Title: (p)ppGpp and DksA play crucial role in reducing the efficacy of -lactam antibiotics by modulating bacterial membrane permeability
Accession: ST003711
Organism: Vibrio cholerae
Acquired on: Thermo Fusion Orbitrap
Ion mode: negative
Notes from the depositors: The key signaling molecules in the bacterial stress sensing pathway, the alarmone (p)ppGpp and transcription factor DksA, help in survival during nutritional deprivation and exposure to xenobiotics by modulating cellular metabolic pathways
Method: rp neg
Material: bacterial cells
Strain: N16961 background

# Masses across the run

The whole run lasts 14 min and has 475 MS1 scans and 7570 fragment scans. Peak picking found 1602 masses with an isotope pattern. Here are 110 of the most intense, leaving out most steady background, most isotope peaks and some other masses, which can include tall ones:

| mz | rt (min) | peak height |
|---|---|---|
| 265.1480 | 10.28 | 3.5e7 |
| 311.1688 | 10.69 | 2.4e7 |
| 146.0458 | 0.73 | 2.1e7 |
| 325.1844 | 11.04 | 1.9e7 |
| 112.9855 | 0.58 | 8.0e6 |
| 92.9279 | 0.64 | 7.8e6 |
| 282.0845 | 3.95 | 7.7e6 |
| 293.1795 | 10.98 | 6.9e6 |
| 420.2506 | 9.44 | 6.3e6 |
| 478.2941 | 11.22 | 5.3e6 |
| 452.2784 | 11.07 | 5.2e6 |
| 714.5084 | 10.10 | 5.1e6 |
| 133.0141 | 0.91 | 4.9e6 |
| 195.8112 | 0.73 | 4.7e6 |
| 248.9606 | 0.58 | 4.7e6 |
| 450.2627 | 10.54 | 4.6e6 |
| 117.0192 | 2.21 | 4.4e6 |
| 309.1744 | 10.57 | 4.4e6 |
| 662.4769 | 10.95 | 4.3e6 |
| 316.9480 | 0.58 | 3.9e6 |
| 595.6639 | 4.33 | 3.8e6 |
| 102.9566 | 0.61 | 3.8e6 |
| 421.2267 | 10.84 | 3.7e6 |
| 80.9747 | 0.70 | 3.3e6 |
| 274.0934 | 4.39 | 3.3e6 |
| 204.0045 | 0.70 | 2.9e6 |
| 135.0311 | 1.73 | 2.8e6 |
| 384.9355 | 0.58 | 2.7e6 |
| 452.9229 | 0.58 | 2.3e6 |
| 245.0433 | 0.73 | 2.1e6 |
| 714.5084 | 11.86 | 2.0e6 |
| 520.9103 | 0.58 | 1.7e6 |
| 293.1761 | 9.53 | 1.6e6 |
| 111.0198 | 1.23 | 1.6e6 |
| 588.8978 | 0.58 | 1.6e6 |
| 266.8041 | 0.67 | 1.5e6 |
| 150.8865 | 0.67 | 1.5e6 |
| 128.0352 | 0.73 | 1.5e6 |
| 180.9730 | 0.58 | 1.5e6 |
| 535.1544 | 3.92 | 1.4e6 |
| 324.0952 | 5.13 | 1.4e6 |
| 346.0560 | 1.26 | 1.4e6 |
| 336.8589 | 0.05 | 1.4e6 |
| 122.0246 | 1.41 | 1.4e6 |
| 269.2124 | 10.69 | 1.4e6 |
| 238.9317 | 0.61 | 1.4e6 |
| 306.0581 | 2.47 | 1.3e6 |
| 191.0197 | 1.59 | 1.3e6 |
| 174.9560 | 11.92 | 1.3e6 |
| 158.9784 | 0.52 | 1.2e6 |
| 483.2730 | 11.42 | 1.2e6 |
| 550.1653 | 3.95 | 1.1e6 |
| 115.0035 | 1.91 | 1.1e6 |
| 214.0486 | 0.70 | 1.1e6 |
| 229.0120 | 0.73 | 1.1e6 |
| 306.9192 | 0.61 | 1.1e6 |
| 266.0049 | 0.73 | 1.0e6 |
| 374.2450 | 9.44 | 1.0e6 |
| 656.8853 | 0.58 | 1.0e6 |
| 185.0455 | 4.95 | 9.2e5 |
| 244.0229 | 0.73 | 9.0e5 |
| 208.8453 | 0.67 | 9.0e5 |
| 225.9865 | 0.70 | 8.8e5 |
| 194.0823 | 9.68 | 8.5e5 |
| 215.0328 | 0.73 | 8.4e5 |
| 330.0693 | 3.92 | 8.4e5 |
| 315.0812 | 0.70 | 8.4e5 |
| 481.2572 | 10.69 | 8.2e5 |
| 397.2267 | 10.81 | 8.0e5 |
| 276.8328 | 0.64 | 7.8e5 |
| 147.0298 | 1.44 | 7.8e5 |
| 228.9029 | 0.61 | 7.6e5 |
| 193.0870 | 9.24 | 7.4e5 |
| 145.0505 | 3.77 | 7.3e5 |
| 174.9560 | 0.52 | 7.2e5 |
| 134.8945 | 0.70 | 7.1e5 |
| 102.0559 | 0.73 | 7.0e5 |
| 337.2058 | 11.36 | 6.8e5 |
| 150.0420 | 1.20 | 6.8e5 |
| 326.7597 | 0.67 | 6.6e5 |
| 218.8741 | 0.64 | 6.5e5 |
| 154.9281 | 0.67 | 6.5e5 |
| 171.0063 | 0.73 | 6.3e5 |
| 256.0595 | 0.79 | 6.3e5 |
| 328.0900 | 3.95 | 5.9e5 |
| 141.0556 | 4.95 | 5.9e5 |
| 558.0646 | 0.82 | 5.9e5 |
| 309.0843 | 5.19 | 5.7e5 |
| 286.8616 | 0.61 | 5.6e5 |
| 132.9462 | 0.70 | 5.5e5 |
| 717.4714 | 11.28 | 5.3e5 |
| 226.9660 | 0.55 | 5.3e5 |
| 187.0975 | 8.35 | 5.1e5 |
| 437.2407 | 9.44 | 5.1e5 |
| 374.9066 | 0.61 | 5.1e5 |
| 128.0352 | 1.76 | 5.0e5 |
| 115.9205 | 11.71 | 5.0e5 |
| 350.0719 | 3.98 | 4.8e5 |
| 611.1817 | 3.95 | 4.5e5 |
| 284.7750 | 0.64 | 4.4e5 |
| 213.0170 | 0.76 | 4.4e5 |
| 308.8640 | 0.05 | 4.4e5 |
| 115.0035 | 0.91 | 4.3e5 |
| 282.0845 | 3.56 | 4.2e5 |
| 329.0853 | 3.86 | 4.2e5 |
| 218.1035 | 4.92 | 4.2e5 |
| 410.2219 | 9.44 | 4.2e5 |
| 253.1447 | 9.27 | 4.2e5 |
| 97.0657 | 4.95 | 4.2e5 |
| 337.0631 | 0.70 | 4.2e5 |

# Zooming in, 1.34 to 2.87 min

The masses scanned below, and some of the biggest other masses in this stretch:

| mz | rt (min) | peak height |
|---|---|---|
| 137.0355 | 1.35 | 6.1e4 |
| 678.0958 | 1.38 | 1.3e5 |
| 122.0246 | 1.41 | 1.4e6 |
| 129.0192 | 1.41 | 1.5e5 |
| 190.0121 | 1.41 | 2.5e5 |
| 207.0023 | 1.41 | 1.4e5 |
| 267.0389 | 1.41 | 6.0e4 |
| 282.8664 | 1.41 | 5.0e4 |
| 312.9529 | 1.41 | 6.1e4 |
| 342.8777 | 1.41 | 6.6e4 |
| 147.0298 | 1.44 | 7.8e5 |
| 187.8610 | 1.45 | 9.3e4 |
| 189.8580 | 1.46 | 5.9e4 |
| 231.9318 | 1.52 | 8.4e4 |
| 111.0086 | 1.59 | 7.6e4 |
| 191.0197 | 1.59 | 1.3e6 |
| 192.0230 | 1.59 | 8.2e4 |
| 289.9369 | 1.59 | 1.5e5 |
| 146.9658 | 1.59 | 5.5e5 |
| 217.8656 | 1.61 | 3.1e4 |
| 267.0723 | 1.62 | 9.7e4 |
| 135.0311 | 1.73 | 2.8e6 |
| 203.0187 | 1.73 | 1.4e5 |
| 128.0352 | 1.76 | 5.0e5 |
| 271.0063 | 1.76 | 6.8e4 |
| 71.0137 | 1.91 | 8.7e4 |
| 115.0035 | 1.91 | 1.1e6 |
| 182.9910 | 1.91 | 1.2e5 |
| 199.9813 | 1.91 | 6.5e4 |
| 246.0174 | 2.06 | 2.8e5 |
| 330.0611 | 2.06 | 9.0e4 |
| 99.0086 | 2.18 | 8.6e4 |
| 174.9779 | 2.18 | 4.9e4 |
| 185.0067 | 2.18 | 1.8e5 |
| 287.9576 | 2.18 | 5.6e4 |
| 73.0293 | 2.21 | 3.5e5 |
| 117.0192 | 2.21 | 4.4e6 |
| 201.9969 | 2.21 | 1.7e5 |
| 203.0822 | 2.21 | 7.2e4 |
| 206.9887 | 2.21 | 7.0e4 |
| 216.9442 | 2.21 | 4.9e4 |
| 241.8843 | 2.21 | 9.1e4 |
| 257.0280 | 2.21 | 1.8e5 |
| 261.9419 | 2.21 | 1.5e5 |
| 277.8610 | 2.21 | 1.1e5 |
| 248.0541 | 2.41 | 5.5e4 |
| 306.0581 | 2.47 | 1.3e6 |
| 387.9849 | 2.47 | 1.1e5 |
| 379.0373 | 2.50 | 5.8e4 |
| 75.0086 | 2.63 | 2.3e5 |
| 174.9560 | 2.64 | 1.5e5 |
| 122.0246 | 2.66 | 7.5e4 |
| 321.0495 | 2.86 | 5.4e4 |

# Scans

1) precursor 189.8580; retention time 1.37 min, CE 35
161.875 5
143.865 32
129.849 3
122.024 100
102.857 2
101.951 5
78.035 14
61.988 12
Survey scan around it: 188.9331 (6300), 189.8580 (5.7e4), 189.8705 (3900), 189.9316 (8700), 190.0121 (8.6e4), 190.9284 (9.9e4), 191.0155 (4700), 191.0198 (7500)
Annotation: Likely inorganic or metal-containing ion. A better scan would help confirm this. The spectrum may be mixed.

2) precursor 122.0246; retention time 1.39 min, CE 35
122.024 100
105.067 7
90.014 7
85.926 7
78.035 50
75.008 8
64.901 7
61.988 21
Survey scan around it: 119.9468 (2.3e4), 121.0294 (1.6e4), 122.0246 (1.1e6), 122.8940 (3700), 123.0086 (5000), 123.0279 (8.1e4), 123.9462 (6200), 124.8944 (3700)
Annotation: The ion is C6H4NO2-.

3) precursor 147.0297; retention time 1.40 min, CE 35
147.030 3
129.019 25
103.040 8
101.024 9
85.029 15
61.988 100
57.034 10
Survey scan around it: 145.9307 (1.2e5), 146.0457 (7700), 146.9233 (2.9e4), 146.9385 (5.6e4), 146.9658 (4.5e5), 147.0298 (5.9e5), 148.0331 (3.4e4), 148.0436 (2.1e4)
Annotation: The ion is C5H7O5-. Much of the strong signal is not assigned to this ion.

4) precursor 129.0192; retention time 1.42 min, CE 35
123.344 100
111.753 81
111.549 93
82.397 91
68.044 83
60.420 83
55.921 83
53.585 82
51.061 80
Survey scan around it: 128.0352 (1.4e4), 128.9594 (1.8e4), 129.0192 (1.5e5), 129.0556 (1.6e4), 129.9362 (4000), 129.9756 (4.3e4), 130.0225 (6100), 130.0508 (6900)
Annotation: Ion formula probably C5H5O4-. Another ion of the same compound would help confirm this. Much of the strong signal is not assigned to this ion.

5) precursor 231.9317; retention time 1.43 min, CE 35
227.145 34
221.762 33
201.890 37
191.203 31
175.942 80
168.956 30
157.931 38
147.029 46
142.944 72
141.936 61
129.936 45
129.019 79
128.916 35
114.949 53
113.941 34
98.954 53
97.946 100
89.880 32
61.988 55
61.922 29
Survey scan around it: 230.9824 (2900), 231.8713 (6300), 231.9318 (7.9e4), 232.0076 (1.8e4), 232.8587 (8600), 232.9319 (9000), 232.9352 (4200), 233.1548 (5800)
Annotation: Likely inorganic or metal-containing ion.

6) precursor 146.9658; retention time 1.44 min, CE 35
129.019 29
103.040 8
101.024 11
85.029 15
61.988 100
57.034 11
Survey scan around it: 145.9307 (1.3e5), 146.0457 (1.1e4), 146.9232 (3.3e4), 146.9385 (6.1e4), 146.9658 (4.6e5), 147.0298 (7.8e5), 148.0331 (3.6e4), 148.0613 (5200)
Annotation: No confident formula. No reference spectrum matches. The spectrum may be mixed.

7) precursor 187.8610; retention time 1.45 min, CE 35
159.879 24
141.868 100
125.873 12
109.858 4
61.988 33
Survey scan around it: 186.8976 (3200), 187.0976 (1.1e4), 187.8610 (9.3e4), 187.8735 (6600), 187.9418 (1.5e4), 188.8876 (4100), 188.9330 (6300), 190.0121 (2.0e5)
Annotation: Likely inorganic or metal-containing ion.

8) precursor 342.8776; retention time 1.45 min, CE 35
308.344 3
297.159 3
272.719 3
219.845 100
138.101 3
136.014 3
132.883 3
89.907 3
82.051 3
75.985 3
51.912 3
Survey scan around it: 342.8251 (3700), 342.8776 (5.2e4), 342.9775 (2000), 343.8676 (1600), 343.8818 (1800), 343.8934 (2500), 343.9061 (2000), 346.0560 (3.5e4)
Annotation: Likely inorganic or metal-containing ion.

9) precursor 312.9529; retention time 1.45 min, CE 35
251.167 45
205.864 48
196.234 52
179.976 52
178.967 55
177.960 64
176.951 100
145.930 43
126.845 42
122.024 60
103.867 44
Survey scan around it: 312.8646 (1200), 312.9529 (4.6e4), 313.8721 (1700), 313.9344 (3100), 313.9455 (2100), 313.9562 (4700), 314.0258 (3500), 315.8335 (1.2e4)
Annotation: Likely inorganic or metal-containing ion.

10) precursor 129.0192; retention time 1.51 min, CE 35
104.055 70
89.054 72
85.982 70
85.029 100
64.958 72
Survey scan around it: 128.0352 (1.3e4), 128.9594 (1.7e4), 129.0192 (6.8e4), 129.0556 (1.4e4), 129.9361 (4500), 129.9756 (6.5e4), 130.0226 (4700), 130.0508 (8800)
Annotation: Ion formula probably C5H5O4-. Much of the strong signal is not assigned to this ion.

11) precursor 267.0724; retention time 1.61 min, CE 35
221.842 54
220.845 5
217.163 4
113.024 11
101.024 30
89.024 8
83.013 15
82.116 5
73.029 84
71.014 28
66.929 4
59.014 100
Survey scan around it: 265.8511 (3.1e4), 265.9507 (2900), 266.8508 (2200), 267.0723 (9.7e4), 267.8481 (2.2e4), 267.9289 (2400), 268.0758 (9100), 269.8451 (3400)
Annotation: The ion is C9H15O9-.
Peak assignments:
113.024 C5H5O3-
101.024 C4H5O3-
89.024 C3H5O3-
83.013 C4H3O2-
73.029 C3H5O2-
71.014 C3H3O2-
59.014 C2H3O2-

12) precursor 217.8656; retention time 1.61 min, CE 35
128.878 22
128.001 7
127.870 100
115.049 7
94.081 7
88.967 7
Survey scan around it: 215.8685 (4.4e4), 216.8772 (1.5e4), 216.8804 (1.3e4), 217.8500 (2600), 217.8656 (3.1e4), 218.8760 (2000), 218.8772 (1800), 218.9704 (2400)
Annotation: Likely inorganic or metal-containing ion.

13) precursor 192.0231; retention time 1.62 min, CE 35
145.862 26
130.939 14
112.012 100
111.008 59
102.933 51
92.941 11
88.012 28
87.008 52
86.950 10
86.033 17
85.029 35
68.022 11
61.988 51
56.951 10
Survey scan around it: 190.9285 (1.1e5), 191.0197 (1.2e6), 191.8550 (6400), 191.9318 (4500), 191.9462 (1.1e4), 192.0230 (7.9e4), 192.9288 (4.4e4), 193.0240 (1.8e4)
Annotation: The ion is C6H7O7-. What was isolated is the M+1 isotope of that ion.

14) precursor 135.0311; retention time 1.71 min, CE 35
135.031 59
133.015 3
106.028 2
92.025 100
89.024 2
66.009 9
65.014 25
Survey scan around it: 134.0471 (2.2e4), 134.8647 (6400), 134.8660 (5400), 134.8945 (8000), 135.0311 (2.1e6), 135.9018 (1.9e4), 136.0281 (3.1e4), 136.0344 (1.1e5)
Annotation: The ion is C5H3N4O-. Likely class: Imidazopyrimidines.
Peak assignments:
135.031 precursor
92.025 C4H2N3- loss of HNCO
65.014 C3HN2- loss of C2H2N2O

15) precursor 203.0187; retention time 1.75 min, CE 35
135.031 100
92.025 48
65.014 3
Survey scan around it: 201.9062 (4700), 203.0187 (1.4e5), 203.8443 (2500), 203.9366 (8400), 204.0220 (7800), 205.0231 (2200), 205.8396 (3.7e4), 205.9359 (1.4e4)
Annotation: C6H4N4NaO3-; most likely C5H4N4O as [M-H+HCOONa]-. No structure assigned. Likely class: Imidazopyrimidines. Another ion of the same compound would help confirm this.
Peak assignments:
135.031 C5H3N4O- loss of CHNaO2
92.025 C4H2N3-

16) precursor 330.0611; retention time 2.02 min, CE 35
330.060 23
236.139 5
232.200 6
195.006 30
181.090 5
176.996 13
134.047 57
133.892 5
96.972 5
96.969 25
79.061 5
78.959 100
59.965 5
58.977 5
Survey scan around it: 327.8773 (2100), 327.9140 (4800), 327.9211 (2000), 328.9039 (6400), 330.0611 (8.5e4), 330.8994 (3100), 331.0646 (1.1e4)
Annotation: [M-H]- of Deoxyadenosine monophosphate (C10H14N5O6P); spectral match. P(=O)(O)(O)OCC1OC(n2cnc3c(N)ncnc32)CC1O. (Nucleosides, nucleotides, and analogues / Purine nucleotides).
Peak assignments:
330.060 precursor
195.006 C5H8O6P-
176.996 C5H6O5P-
134.047 C5H4N5- deprotonated adenine
96.969 H2O4P- dihydrogen phosphate
78.959 O3P- metaphosphate

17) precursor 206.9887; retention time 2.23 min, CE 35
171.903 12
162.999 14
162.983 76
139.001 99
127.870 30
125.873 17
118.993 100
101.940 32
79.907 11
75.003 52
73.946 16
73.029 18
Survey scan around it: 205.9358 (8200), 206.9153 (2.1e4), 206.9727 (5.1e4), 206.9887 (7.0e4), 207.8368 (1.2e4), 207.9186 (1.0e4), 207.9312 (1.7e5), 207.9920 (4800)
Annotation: Ion formula probably C5HF6O2-. This spectrum alone may not be enough to confirm it. Much of the strong signal is not assigned to this ion. The spectrum may be mixed.

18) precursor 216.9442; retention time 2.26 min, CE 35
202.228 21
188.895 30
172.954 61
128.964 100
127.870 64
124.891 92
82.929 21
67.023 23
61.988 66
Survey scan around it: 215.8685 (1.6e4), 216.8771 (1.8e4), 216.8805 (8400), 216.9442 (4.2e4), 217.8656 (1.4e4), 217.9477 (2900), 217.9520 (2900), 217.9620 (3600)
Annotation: Likely inorganic or metal-containing ion.

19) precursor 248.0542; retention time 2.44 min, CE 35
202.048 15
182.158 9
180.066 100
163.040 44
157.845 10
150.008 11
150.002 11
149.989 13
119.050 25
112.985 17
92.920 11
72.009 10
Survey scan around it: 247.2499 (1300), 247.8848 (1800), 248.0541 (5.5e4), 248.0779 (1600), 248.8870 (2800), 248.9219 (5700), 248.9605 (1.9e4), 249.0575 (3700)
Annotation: The ion is C10H11NNaO5-. Likely class: Carboxylic acids and derivatives. Another ion of the same compound would help confirm this.
Peak assignments:
202.048 C9H9NNaO3- loss of CH2O2
180.066 C9H10NO3- loss of CHNaO2
163.040 C9H7O3- loss of CH4NNaO2
119.050 C8H7O-
112.985 C2H2NaO4-
72.009 C2H2NO2-

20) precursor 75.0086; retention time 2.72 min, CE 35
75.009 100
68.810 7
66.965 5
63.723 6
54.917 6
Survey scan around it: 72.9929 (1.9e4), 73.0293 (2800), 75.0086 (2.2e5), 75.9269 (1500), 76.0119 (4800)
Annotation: Ion formula probably C2H3O3-. A better scan would help confirm this.

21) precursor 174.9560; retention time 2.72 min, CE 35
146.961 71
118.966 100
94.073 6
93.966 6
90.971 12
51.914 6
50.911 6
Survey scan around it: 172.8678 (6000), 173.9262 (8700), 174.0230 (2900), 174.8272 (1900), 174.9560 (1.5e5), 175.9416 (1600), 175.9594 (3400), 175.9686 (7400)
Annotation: Probably not a sample metabolite as such: calcium adduct ion, CaC3H3O6-.

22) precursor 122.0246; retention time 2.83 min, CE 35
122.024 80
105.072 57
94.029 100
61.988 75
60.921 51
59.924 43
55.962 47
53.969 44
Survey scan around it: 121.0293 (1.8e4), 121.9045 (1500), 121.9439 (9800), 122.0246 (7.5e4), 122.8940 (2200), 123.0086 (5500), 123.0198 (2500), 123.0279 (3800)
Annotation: Ion formula probably C6H4NO2-. A better scan would help confirm this. Much of the strong signal is not assigned to this ion.

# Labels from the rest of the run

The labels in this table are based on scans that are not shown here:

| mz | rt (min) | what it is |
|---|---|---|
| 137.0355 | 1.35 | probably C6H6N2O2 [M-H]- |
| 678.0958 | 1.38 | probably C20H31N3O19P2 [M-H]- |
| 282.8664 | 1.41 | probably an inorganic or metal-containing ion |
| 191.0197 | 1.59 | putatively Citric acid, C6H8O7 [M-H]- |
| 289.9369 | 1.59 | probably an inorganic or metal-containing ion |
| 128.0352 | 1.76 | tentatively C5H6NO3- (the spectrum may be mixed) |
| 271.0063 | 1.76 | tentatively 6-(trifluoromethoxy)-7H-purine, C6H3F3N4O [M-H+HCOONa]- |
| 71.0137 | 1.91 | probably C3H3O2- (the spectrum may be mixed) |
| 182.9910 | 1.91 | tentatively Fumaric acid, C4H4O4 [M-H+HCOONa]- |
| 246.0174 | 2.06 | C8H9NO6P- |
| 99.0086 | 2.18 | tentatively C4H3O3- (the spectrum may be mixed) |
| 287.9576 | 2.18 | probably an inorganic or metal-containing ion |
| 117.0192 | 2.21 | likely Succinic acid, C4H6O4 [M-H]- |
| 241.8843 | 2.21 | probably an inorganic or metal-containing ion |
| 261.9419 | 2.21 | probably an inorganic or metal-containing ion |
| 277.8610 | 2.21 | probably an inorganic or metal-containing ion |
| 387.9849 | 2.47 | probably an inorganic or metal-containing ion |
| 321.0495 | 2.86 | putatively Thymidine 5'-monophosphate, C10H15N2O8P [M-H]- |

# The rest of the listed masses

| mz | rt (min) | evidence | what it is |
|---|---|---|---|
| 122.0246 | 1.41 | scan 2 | probably C6H4NO2-, which with 190.0121 and 267.0389 fits [M-H]- of C6H5NO2 |
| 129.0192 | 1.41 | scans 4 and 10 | tentatively C5H5O4- (the spectrum may be mixed) |
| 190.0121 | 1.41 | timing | probably [M-H+HCOONa]- of the molecule that gives 122.0246 (C6H5NO2) |
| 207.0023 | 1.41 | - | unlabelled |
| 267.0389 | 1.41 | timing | probably [2M+Na-2H]- of the molecule that gives 122.0246 (C6H5NO2) |
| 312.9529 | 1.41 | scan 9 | probably an inorganic or metal-containing ion |
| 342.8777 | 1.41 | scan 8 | probably an inorganic or metal-containing ion |
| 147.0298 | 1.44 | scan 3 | probably C5H7O5- (the spectrum may be mixed) |
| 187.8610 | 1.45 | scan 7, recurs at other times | probably an inorganic or metal-containing ion (perhaps background, or a peak's tail) |
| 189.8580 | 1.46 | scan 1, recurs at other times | probably an inorganic or metal-containing ion (perhaps background, or a peak's tail) |
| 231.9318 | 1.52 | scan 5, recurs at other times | probably an inorganic or metal-containing ion (perhaps background, or a peak's tail) |
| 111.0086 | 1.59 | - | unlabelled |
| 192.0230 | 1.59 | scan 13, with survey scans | probably an isotope peak of 191.0197 |
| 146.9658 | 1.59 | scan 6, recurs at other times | unlabelled (perhaps background, or a peak's tail) |
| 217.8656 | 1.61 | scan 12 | probably an inorganic or metal-containing ion |
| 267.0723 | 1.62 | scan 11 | C9H15O9- |
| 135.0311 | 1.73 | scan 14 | C5H3N4O- |
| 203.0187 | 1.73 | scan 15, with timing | probably C5H4N4O [M-H+HCOONa]-, though it may just be [M-H]- of the molecule that gives 271.0063 (tentatively 6-(trifluoromethoxy)-7H-purine) |
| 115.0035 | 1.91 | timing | probably [M-H]- of the molecule that gives 182.9910 (tentatively Fumaric acid) |
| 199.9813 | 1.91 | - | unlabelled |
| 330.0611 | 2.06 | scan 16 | putatively Deoxyadenosine monophosphate, C10H14N5O6P [M-H]- |
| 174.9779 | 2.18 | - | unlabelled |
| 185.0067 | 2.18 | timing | probably [M-H+HCOONa]- of the molecule that gives 117.0192 (likely Succinic acid) |
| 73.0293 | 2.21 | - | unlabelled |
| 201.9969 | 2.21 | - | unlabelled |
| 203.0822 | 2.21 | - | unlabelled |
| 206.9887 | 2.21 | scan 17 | tentatively C5HF6O2- (the spectrum may be mixed) |
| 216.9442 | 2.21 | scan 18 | probably an inorganic or metal-containing ion |
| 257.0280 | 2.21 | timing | probably [2M+Na-2H]- of the molecule that gives 117.0192 (likely Succinic acid) |
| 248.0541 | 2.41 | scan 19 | probably C10H11NNaO5- |
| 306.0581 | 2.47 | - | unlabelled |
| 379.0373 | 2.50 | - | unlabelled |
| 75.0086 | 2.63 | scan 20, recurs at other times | tentatively C2H3O3- (perhaps background, or a peak's tail) |
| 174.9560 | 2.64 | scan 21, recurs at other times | probably a calcium adduct ion (perhaps background, or a peak's tail) |
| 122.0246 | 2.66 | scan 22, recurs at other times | tentatively C6H4NO2- (the spectrum may be mixed) (perhaps background, or a peak's tail) |

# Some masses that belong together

- At 1.41 min, 3 masses probably come from one molecule, C6H5NO2: 122.0246 [M-H]-, 190.0121 [M-H+HCOONa]- and 267.0389 [2M+Na-2H]-.
- At 1.91 min, 2 masses probably come from one molecule, tentatively Fumaric acid (C4H4O4): 182.9910 [M-H+HCOONa]- and 115.0035 [M-H]-.
- At 2.21 min, 3 masses probably come from one molecule, likely Succinic acid (C4H6O4): 117.0192 [M-H]-, 185.0067 [M-H+HCOONa]- and 257.0280 [2M+Na-2H]-.